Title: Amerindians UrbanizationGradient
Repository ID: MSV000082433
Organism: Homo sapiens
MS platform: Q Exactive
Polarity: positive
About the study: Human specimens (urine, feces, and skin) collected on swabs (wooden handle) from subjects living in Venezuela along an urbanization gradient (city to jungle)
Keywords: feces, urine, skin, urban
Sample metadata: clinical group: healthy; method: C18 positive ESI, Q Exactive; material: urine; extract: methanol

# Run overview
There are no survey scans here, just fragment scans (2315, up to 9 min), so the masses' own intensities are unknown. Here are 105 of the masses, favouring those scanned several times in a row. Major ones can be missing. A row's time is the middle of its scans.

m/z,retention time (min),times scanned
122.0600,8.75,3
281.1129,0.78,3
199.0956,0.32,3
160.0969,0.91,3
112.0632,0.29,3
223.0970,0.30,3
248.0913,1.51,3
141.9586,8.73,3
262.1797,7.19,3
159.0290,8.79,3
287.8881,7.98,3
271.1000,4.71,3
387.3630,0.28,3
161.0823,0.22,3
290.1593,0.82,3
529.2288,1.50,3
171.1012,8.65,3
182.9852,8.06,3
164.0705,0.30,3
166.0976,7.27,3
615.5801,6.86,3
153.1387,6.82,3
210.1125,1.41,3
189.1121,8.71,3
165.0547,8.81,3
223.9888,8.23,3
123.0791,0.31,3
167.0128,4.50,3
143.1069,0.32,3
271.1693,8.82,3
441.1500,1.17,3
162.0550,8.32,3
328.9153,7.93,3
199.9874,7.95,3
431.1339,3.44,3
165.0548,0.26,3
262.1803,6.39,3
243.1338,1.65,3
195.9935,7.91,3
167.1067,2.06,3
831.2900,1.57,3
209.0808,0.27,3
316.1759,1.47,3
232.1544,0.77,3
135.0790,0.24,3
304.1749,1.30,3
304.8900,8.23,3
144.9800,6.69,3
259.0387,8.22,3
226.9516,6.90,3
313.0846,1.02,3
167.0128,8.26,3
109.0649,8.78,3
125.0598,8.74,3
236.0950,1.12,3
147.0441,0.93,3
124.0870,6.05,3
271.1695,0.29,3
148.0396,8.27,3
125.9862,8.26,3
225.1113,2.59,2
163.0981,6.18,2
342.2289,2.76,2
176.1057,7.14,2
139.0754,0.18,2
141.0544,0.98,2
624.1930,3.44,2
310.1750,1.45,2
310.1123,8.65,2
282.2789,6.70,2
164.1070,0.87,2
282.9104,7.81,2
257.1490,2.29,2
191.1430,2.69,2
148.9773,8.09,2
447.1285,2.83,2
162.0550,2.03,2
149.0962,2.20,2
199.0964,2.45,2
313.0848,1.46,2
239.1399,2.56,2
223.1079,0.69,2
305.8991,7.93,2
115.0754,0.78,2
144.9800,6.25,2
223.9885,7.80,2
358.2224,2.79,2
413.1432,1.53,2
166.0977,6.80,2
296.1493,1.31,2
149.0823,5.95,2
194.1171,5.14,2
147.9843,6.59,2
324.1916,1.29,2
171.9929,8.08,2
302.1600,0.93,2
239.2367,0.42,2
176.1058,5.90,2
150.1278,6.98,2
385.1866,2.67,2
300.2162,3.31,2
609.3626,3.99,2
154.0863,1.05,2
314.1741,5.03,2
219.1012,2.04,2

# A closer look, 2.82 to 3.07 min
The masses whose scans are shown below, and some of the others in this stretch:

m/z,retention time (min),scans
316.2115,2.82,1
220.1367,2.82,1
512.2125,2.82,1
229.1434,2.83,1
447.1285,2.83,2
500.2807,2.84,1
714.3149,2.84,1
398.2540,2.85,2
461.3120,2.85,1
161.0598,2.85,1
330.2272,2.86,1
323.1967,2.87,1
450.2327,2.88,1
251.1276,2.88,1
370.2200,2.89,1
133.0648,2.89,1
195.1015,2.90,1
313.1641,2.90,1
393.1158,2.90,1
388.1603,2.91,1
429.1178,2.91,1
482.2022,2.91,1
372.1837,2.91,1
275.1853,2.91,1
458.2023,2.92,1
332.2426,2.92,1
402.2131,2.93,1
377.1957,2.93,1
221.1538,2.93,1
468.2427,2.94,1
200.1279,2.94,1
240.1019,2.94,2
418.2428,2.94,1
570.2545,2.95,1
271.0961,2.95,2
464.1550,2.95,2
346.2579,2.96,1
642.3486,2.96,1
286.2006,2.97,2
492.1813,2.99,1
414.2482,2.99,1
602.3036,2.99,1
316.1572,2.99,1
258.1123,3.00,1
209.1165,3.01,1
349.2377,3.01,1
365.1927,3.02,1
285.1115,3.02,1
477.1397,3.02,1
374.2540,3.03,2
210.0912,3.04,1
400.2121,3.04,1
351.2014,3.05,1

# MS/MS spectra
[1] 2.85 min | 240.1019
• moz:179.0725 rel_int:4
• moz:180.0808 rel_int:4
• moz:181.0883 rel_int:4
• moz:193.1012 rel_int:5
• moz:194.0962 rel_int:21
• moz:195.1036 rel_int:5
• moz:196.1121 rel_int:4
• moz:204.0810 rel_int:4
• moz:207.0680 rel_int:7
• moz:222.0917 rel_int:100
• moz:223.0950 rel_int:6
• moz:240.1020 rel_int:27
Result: C15H14NO2+; most likely C15H13NO2 as [M+H]+. No structure assigned. Confidence 0.93.
Assigned peaks: 240.1020 = C15H14NO2+ precursor | 222.0917 = C15H12NO+ (loss of H2O) | 204.0810 = C15H10N+ (loss of 2 H2O) | 196.1121 = C14H14N+ (loss of CO2) | 194.0962 = C14H12N+ (loss of CH2O2) | 180.0808 = C13H10N+ (loss of C2H4O2)

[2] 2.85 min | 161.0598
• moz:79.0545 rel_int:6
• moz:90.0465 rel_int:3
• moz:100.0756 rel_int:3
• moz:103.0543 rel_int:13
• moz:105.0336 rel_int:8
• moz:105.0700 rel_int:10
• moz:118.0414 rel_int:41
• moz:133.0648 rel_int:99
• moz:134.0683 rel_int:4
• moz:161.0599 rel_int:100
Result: Composition C10H9O2+; not identified further. Confidence 0.99.
Assigned peaks: 161.0599 = C10H9O2+ precursor | 133.0648 = C9H9O+ (loss of CO) | 118.0414 = C8H6O+• | 105.0700 = C8H9+ (loss of C2O2) | 105.0336 = C7H5O+ (loss of C3H4O) | 103.0543 = C8H7+ (loss of C2H2O2) | 79.0545 = C6H7+ (loss of C4H2O2)

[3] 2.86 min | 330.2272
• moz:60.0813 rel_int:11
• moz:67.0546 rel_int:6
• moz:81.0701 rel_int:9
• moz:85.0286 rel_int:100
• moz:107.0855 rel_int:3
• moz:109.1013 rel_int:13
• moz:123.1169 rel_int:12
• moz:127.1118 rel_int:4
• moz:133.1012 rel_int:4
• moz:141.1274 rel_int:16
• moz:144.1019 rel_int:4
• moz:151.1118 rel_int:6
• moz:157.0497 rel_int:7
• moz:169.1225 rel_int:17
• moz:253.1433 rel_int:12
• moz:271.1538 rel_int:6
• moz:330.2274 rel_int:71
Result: Lipid: CAR 10:1;O (C17H31NO5, [M+H]+). The places of the oxygens and of any double bond are not determined.
Assigned peaks: 330.2274 = C17H32NO5+ precursor | 271.1538 = C14H23O5+ (loss of C3H9N) | 253.1433 = C14H21O4+ | 169.1225 = C10H17O2+ | 157.0497 = C7H9O4+ | 151.1118 = C10H15O+ | 144.1019 = C7H14NO2+ | 141.1274 = C9H17O+ | 123.1169 = C9H15+ | 109.1013 = C8H13+ | 85.0286 = C4H5O2+ | 81.0701 = C6H9+ | 67.0546 = C5H7+ | 60.0813 = C3H10N+

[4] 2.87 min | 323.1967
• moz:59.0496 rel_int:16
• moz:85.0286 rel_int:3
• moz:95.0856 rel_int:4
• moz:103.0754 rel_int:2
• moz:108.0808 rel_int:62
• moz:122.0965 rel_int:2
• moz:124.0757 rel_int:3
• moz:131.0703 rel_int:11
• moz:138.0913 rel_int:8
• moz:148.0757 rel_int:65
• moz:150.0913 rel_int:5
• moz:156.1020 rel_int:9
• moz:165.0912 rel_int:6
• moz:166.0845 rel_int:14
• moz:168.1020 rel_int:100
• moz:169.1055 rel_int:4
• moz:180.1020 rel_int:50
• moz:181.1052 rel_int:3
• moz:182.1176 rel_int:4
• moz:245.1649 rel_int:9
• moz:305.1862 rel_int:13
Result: C17H27N2O4+; most likely C17H26N2O4 as [M+H]+. No structure assigned. Confidence 0.76.
Assigned peaks: 305.1862 = C17H25N2O3+ (loss of H2O) | 245.1649 = C15H21N2O+ (loss of C2H6O3) | 182.1176 = C10H16NO2+ | 180.1020 = C10H14NO2+ | 168.1020 = C9H14NO2+ | 165.0912 = C10H13O2+ | 156.1020 = C8H14NO2+ | 150.0913 = C9H12NO+ | 148.0757 = C9H10NO+ | 138.0913 = C8H12NO+ | 131.0703 = C6H11O3+ | 108.0808 = C7H10N+ | 95.0856 = C7H11+ | 59.0496 = C3H7O+

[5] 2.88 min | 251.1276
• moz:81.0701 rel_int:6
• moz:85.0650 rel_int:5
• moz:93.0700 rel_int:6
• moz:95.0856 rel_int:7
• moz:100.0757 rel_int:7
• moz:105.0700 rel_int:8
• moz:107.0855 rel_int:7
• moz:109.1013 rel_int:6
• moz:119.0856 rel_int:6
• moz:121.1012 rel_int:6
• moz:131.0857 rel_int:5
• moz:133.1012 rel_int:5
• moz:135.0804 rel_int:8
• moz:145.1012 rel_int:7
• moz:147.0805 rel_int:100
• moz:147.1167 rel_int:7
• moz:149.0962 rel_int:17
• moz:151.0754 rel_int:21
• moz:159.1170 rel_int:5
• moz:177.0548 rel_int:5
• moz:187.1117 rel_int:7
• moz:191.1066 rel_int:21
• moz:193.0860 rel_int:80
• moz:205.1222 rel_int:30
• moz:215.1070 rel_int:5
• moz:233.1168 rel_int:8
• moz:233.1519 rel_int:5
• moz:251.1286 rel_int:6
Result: C14H19O4+; most likely C14H18O4 as [M+H]+. No structure assigned. Confidence 0.92.
Assigned peaks: 251.1286 = C14H19O4+ precursor | 233.1168 = C14H17O3+ (loss of H2O) | 215.1070 = C14H15O2+ (loss of 2 H2O) | 205.1222 = C13H17O2+ (loss of CH2O2) | 193.0860 = C11H13O3+ (loss of C3H6O) | 191.1066 = C12H15O2+ (loss of C2H4O2) | 187.1117 = C13H15O+ (loss of CH2O2 + H2O) | 177.0548 = C10H9O3+ (loss of C4H10O) | 159.1170 = C12H15+ (loss of C2H4O4) | 151.0754 = C9H11O2+ | 149.0962 = C10H13O+ | 147.1167 = C11H15+ | 147.0805 = C10H11O+ | 145.1012 = C11H13+ | 135.0804 = C9H11O+ | 133.1012 = C10H13+ | 131.0857 = C10H11+ | 121.1012 = C9H13+ | 119.0856 = C9H11+ | 109.1013 = C8H13+ | 107.0855 = C8H11+ | 105.0700 = C8H9+ | 95.0856 = C7H11+ | 93.0700 = C7H9+ | 85.0650 = C5H9O+ | 81.0701 = C6H9+

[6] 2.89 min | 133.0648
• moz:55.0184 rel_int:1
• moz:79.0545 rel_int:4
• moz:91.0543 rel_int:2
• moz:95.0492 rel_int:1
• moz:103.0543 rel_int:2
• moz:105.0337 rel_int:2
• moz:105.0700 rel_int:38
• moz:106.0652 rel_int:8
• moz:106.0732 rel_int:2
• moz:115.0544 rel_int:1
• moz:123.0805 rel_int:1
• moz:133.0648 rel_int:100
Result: Composition C9H9O+; not identified further. Possibly formed in the source. Confidence 1.00.
Assigned peaks: 133.0648 = C9H9O+ precursor | 105.0700 = C8H9+ (loss of CO) | 105.0337 = C7H5O+ (loss of C2H4) | 103.0543 = C8H7+ (loss of CH2O) | 91.0543 = C7H7+ (loss of C2H2O) | 79.0545 = C6H7+ (loss of C3H2O)

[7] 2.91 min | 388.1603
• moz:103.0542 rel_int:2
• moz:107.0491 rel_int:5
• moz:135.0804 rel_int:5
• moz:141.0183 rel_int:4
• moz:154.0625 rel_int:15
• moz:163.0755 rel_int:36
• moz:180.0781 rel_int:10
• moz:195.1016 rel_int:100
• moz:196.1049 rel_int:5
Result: C17H26NO9+; most likely C17H22O9 as [M+NH4]+. No structure assigned. Confidence 1.00. Class: Organooxygen compounds.
Chance of each structure for C17H22O9 [M+NH4]+: 0.16 C=CCc1cc(OC)c(OC2OC(C(=O)O)C(O)C(O)C2O)c(OC)c1 (in silico) | 0.04 C=CCc1cc(OC)c(OC)c(OC2OC(C(=O)O)C(O)C(O)C2O)c1 (in silico) | 0.80 none of these
Assigned peaks: 195.1016 = C11H15O3+ | 163.0755 = C10H11O2+ | 154.0625 = C8H10O3+• | 141.0183 = C6H5O4+ | 135.0804 = C9H11O+ | 107.0491 = C7H7O+

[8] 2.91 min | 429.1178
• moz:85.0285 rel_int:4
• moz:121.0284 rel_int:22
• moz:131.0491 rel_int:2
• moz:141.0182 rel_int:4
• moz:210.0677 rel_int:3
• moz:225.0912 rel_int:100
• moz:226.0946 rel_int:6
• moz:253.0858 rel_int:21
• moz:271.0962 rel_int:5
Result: Best ion formula, uncertain: C22H21O9+. Confidence 0.80.
Assigned peaks: 271.0962 = C16H15O4+ | 253.0858 = C16H13O3+ | 225.0912 = C15H13O2+ | 141.0182 = C6H5O4+ | 121.0284 = C7H5O2+

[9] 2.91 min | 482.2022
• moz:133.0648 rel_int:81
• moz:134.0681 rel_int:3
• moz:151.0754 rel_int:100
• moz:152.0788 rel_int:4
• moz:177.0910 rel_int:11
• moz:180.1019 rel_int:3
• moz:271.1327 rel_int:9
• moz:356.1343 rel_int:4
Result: C23H32NO10+; most likely C23H28O10 as [M+NH4]+. No structure assigned. Confidence 0.95.
Assigned peaks: 356.1343 = C16H22NO8+ | 271.1327 = C17H19O3+ | 177.0910 = C11H13O2+ | 151.0754 = C9H11O2+ | 133.0648 = C9H9O+

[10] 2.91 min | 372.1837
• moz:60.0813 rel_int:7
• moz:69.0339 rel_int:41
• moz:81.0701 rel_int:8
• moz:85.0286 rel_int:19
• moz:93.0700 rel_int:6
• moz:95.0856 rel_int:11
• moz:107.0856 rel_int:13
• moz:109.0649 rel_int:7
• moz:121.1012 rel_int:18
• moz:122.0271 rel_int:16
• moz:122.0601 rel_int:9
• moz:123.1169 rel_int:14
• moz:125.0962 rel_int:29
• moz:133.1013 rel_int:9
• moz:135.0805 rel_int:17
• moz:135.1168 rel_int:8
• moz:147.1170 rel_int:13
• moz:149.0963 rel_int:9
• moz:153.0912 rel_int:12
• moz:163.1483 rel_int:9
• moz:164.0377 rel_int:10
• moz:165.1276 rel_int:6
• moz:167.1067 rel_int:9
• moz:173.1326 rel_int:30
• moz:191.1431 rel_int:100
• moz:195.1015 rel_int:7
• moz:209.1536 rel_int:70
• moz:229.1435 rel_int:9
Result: C18H30NO5S+; most likely C18H29NO5S as [M+H]+. No structure assigned. Confidence 0.89. Class: Carboxylic acids and derivatives.
Assigned peaks: 229.1435 = C12H21O4+ | 209.1536 = C13H21O2+ | 195.1015 = C11H15O3+ | 191.1431 = C13H19O+ | 173.1326 = C13H17+ | 167.1067 = C10H15O2+ | 165.1276 = C11H17O+ | 164.0377 = C5H10NO3S+ | 163.1483 = C12H19+ | 153.0912 = C9H13O2+ | 149.0963 = C10H13O+ | 147.1170 = C11H15+ | 135.1168 = C10H15+ | 135.0805 = C9H11O+ | 133.1013 = C10H13+ | 125.0962 = C8H13O+ | 123.1169 = C9H15+ | 122.0601 = C7H8NO+ | 122.0271 = C3H8NO2S+ | 121.1012 = C9H13+ | 109.0649 = C7H9O+ | 107.0856 = C8H11+ | 95.0856 = C7H11+ | 93.0700 = C7H9+ | 85.0286 = C4H5O2+ | 81.0701 = C6H9+ | 69.0339 = C4H5O+ | 60.0813 = C3H10N+

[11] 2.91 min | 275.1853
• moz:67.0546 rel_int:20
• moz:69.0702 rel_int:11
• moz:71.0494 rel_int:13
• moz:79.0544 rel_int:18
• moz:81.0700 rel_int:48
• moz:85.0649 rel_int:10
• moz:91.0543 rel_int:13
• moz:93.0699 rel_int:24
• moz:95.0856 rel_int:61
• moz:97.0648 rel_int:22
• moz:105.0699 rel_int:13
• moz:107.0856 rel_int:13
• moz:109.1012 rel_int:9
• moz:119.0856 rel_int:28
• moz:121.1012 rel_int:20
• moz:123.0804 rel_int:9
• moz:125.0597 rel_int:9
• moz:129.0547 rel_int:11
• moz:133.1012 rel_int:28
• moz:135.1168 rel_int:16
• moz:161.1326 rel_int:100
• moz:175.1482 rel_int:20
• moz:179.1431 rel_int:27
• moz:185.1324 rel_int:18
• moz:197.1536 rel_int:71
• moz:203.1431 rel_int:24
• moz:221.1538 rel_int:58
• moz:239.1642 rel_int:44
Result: C14H27O5+; most likely C14H26O5 as [M+H]+. No structure assigned. Confidence 0.99.
Assigned peaks: 239.1642 = C14H23O3+ (loss of 2 H2O) | 221.1538 = C14H21O2+ (loss of 3 H2O) | 203.1431 = C14H19O+ | 197.1536 = C12H21O2+ (loss of C2H6O3) | 185.1324 = C14H17+ | 179.1431 = C12H19O+ | 175.1482 = C13H19+ | 161.1326 = C12H17+ | 135.1168 = C10H15+ | 133.1012 = C10H13+ | 129.0547 = C6H9O3+ | 125.0597 = C7H9O2+ | 123.0804 = C8H11O+ | 121.1012 = C9H13+ | 119.0856 = C9H11+ | 109.1012 = C8H13+ | 107.0856 = C8H11+ | 105.0699 = C8H9+ | 97.0648 = C6H9O+ | 95.0856 = C7H11+ | 93.0699 = C7H9+ | 91.0543 = C7H7+ | 85.0649 = C5H9O+ | 81.0700 = C6H9+ | 79.0544 = C6H7+ | 71.0494 = C4H7O+ | 69.0702 = C5H9+ | 67.0546 = C5H7+

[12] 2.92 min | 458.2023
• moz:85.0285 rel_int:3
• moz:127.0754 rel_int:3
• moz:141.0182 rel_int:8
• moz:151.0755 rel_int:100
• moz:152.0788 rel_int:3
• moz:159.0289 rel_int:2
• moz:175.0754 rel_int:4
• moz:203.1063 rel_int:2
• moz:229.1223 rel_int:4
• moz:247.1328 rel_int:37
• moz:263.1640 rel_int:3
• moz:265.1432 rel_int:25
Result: C21H32NO10+; most likely C21H28O10 as [M+NH4]+. No structure assigned. Confidence 1.00.
Chance of each structure for C21H28O10 [M+NH4]+: 0.45 gamma-CEHC glucuronide, Cc1c(OC2OC(C(=O)O)C(O)C(O)C2O)cc2c(c1C)OC(C)(CCC(=O)O)CC2 | 0.55 none of these
Assigned peaks: 265.1432 = C15H21O4+ | 247.1328 = C15H19O3+ | 175.0754 = C11H11O2+ | 151.0755 = C9H11O2+ | 141.0182 = C6H5O4+

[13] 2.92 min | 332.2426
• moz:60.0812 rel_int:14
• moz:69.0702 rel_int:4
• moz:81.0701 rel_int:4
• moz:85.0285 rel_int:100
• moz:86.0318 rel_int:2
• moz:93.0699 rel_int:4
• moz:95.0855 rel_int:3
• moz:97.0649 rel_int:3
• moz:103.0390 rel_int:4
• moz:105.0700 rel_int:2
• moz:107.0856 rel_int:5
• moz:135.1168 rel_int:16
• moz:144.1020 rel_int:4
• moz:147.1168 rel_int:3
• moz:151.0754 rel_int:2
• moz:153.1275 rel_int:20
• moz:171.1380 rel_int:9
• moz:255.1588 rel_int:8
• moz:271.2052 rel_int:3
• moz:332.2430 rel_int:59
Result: [M+H]+ of CAR 10:0;O, C17H33NO5 (rule-based lipid annotation). Only the carbons, unsaturation and extra oxygens of the chain are known.
Assigned peaks: 332.2430 = C17H34NO5+ precursor | 255.1588 = C14H23O4+ | 171.1380 = C10H19O2+ | 153.1275 = C10H17O+ | 135.1168 = C10H15+ | 107.0856 = C8H11+ | 85.0285 = C4H5O2+ | 81.0701 = C6H9+ | 60.0812 = C3H10N+

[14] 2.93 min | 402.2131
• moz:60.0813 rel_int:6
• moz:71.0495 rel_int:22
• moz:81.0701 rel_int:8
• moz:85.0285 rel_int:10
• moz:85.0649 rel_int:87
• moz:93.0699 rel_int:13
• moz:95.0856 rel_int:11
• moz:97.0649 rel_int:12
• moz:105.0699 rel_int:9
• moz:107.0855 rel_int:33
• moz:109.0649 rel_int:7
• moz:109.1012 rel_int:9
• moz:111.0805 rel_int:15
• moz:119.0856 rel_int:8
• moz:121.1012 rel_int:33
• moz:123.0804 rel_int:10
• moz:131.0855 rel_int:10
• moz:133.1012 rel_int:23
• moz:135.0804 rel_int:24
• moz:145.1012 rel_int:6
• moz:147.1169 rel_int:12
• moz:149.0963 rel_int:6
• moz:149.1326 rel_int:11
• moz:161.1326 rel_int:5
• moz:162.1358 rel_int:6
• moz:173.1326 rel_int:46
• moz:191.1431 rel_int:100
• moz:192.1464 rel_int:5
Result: C19H32NO8+; most likely C19H28O8 as [M+NH4]+. No structure assigned. Confidence 0.99.
Assigned peaks: 191.1431 = C13H19O+ | 173.1326 = C13H17+ | 161.1326 = C12H17+ | 149.1326 = C11H17+ | 149.0963 = C10H13O+ | 147.1169 = C11H15+ | 145.1012 = C11H13+ | 135.0804 = C9H11O+ | 133.1012 = C10H13+ | 131.0855 = C10H11+ | 123.0804 = C8H11O+ | 121.1012 = C9H13+ | 119.0856 = C9H11+ | 111.0805 = C7H11O+ | 109.1012 = C8H13+ | 109.0649 = C7H9O+ | 107.0855 = C8H11+ | 105.0699 = C8H9+ | 97.0649 = C6H9O+ | 95.0856 = C7H11+ | 93.0699 = C7H9+ | 85.0649 = C5H9O+ | 85.0285 = C4H5O2+ | 81.0701 = C6H9+ | 71.0495 = C4H7O+

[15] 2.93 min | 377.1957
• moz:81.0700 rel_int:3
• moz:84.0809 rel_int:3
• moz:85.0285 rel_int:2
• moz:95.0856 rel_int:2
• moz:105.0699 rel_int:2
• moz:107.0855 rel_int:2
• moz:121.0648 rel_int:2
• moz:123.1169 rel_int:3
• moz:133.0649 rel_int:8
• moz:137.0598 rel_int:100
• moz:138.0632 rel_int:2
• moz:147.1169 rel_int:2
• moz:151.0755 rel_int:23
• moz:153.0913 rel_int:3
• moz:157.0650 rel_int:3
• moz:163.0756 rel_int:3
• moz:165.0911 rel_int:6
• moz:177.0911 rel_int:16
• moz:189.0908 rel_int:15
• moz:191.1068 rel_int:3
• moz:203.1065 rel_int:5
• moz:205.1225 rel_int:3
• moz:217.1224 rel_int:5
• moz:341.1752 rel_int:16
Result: Composition C21H29O6+; not identified further. Confidence 1.00.
Assigned peaks: 341.1752 = C21H25O4+ (loss of 2 H2O) | 217.1224 = C14H17O2+ | 203.1065 = C13H15O2+ | 189.0908 = C12H13O2+ | 177.0911 = C11H13O2+ | 165.0911 = C10H13O2+ | 151.0755 = C9H11O2+ | 137.0598 = C8H9O2+ | 133.0649 = C9H9O+

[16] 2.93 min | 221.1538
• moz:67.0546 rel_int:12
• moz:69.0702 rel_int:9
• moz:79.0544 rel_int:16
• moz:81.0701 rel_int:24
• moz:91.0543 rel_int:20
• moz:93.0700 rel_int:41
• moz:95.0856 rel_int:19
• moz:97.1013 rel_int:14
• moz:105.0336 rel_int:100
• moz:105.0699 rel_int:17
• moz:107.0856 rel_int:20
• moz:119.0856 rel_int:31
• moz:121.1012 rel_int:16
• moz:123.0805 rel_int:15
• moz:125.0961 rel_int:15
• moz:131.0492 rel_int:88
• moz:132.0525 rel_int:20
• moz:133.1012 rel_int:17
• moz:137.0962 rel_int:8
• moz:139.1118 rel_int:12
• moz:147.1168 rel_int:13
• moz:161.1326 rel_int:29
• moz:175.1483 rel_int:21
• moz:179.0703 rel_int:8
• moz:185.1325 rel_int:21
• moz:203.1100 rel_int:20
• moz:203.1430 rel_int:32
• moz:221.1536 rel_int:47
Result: Composition C14H21O2+; not identified further. Confidence 1.00.
Assigned peaks: 221.1536 = C14H21O2+ precursor | 203.1430 = C14H19O+ (loss of H2O) | 185.1325 = C14H17+ (loss of 2 H2O) | 175.1483 = C13H19+ (loss of CH2O2) | 161.1326 = C12H17+ (loss of C2H4O2) | 147.1168 = C11H15+ (loss of C3H6O2) | 139.1118 = C9H15O+ (loss of C5H6O) | 137.0962 = C9H13O+ (loss of C5H8O) | 133.1012 = C10H13+ (loss of C4H8O2) | 125.0961 = C8H13O+ (loss of C6H8O) | 123.0805 = C8H11O+ (loss of C6H10O) | 121.1012 = C9H13+ | 119.0856 = C9H11+ | 107.0856 = C8H11+ | 105.0699 = C8H9+ | 105.0336 = C7H5O+ | 97.1013 = C7H13+ | 95.0856 = C7H11+ | 93.0700 = C7H9+ | 91.0543 = C7H7+ | 81.0701 = C6H9+ | 79.0544 = C6H7+ | 69.0702 = C5H9+ | 67.0546 = C5H7+

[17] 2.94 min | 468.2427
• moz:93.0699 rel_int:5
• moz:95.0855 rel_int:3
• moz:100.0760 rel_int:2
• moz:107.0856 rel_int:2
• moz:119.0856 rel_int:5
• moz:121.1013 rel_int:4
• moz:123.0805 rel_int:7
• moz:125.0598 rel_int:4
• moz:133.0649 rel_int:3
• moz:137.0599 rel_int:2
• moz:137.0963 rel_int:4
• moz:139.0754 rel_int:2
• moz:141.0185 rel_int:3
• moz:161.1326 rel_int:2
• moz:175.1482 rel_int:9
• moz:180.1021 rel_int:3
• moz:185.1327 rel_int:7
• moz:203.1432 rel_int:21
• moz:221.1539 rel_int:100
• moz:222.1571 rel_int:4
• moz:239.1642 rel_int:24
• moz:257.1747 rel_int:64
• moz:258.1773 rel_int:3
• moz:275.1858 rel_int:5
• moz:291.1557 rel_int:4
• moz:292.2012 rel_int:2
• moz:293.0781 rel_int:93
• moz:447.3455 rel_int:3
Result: C20H38NO11+; most likely C20H34O11 as [M+NH4]+. No structure assigned. Confidence 0.94.
Assigned peaks: 275.1858 = C14H27O5+ | 257.1747 = C14H25O4+ | 239.1642 = C14H23O3+ | 221.1539 = C14H21O2+ | 203.1432 = C14H19O+ | 185.1327 = C14H17+ | 175.1482 = C13H19+ | 137.0963 = C9H13O+ | 123.0805 = C8H11O+ | 119.0856 = C9H11+ | 93.0699 = C7H9+

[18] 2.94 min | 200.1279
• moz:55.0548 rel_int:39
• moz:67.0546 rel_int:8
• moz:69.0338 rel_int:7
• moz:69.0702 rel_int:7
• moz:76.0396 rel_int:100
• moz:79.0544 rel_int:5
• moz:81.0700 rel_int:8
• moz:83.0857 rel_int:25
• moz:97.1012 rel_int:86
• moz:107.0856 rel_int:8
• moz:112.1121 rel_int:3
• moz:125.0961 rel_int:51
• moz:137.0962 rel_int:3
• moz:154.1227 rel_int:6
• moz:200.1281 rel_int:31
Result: Level 3: related to the [M+H-H2O]+ ion of 3-hydroxynonanoyl glycine, CCCCCCC(O)CC(=O)NCC(=O)O, with -CH2 (-14.0157 Da). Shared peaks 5, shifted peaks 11. That gives C10H18NO3+. Treat the relationship as a lead only.
Assigned peaks: 200.1281 = C10H18NO3+ precursor | 154.1227 = C9H16NO+ (loss of CH2O2) | 125.0961 = C8H13O+ (loss of C2H5NO2) | 107.0856 = C8H11+ (loss of C2H7NO3) | 97.1012 = C7H13+ | 83.0857 = C6H11+ | 81.0700 = C6H9+ | 79.0544 = C6H7+ | 76.0396 = C2H6NO2+ | 69.0702 = C5H9+ | 69.0338 = C4H5O+ | 67.0546 = C5H7+ | 55.0548 = C4H7+

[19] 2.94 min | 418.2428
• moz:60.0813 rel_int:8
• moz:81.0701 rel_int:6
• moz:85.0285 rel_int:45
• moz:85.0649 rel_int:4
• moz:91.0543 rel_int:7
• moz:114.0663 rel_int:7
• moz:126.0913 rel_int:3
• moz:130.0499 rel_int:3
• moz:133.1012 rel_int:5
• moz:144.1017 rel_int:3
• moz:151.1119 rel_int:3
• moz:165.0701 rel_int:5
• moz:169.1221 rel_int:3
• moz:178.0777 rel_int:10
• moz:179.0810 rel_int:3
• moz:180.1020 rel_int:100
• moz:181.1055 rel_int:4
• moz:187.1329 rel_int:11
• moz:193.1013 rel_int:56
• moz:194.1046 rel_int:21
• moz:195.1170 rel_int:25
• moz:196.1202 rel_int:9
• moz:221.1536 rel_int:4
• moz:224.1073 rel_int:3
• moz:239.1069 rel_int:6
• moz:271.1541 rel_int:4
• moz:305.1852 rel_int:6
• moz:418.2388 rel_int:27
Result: Low-mass fragments fit 114.0663 C4H8N3O+, 91.0543 C7H7+, 85.0285 C4H5O2+, 81.0701 C6H9+, 60.0813 C3H10N+. No formula scored well. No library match.

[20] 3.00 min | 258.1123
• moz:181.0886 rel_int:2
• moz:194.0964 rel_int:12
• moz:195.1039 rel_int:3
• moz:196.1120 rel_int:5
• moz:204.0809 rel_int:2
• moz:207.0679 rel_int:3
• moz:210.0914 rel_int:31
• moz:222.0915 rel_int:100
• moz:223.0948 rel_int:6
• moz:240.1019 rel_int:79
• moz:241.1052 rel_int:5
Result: Putatively 3-Hydroxymethylmefenamic acid (C15H15NO3, [M+H]+): Cc1c(CO)cccc1Nc1ccccc1C(=O)O.
Assigned peaks: 240.1019 = C15H14NO2+ (loss of H2O) | 222.0915 = C15H12NO+ (loss of 2 H2O) | 210.0914 = C14H12NO+ (loss of CH4O2) | 204.0809 = C15H10N+ (loss of 3 H2O) | 196.1120 = C14H14N+ (loss of CH2O3) | 194.0964 = C14H12N+ (loss of CH2O2 + H2O)

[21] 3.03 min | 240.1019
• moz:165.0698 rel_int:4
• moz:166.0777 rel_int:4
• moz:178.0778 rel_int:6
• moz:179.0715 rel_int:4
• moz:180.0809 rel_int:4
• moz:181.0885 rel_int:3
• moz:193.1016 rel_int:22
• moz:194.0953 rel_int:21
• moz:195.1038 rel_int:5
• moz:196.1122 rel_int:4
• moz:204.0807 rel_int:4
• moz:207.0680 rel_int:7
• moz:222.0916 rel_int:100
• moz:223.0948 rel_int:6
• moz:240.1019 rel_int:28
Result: Elutes with scan 20, and together they fit one molecule, C15H15NO3, as [M+H]+ there and [M+H-H2O]+ here. The ion is then C15H14NO2+.
Assigned peaks: 240.1019 = C15H14NO2+ precursor | 222.0916 = C15H12NO+ (loss of H2O) | 204.0807 = C15H10N+ (loss of 2 H2O) | 196.1122 = C14H14N+ (loss of CO2) | 165.0698 = C13H9+ (loss of C2H5NO2)

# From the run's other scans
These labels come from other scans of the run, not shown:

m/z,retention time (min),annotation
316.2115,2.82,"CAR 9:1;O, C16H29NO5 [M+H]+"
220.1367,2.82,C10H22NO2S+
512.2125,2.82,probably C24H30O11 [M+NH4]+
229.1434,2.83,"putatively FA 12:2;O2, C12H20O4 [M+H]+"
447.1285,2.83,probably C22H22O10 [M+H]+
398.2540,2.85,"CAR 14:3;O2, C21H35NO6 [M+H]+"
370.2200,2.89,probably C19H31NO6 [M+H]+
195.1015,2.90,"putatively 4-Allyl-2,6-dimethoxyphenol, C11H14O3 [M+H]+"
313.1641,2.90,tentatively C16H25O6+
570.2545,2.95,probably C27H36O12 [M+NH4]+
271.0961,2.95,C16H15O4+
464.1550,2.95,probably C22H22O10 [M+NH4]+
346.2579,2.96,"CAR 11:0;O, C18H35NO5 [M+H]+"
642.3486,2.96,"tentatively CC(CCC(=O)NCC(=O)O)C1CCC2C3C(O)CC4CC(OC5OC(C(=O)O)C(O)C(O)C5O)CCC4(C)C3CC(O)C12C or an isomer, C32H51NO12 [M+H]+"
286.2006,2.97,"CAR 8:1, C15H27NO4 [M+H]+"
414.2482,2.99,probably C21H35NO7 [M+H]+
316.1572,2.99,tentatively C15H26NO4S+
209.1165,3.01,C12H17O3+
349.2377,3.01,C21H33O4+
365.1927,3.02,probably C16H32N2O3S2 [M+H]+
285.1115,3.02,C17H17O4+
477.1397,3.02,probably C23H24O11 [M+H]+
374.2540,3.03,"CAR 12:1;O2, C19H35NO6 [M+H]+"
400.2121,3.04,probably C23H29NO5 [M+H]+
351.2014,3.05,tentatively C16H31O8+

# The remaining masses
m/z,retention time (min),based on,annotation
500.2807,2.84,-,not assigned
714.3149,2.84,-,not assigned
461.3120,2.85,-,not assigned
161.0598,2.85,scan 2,C10H9O2+
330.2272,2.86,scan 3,"CAR 10:1;O, C17H31NO5 [M+H]+"
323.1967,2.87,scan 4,probably C17H26N2O4 [M+H]+
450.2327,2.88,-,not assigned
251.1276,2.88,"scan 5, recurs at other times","probably C14H18O4 [M+H]+ (perhaps background, or a peak's tail)"
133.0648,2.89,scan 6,C9H9O+
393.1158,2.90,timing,probably [M+Na]+ of the molecule that gives 388.1603 (C17H22O9)
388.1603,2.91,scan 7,probably C17H22O9 [M+NH4]+
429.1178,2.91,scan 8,tentatively C22H21O9+
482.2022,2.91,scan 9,probably C23H28O10 [M+NH4]+
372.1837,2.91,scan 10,probably C18H29NO5S [M+H]+
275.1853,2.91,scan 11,probably C14H26O5 [M+H]+
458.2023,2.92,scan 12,probably C21H28O10 [M+NH4]+
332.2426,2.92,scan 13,"CAR 10:0;O, C17H33NO5 [M+H]+"
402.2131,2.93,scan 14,probably C19H28O8 [M+NH4]+
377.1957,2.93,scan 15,C21H29O6+
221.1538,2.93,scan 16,C14H21O2+
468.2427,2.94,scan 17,probably C20H34O11 [M+NH4]+
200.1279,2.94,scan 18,C10H18NO3+
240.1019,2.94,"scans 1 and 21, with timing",probably [M+H-H2O]+ of the molecule that gives 258.1123 (putatively 3-Hydroxymethylmefenamic acid)
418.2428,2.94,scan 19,not assigned
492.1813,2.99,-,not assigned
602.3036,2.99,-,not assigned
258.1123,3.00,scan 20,"putatively 3-Hydroxymethylmefenamic acid, C15H15NO3 [M+H]+"
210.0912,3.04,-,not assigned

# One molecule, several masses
- At 2.91 min, 2 masses probably come from one molecule, C17H22O9: 388.1603 [M+NH4]+ and 393.1158 [M+Na]+.
- At 3.00 min, 2 masses probably come from one molecule, putatively 3-Hydroxymethylmefenamic acid (C15H15NO3): 258.1123 [M+H]+ and 240.1019 [M+H-H2O]+.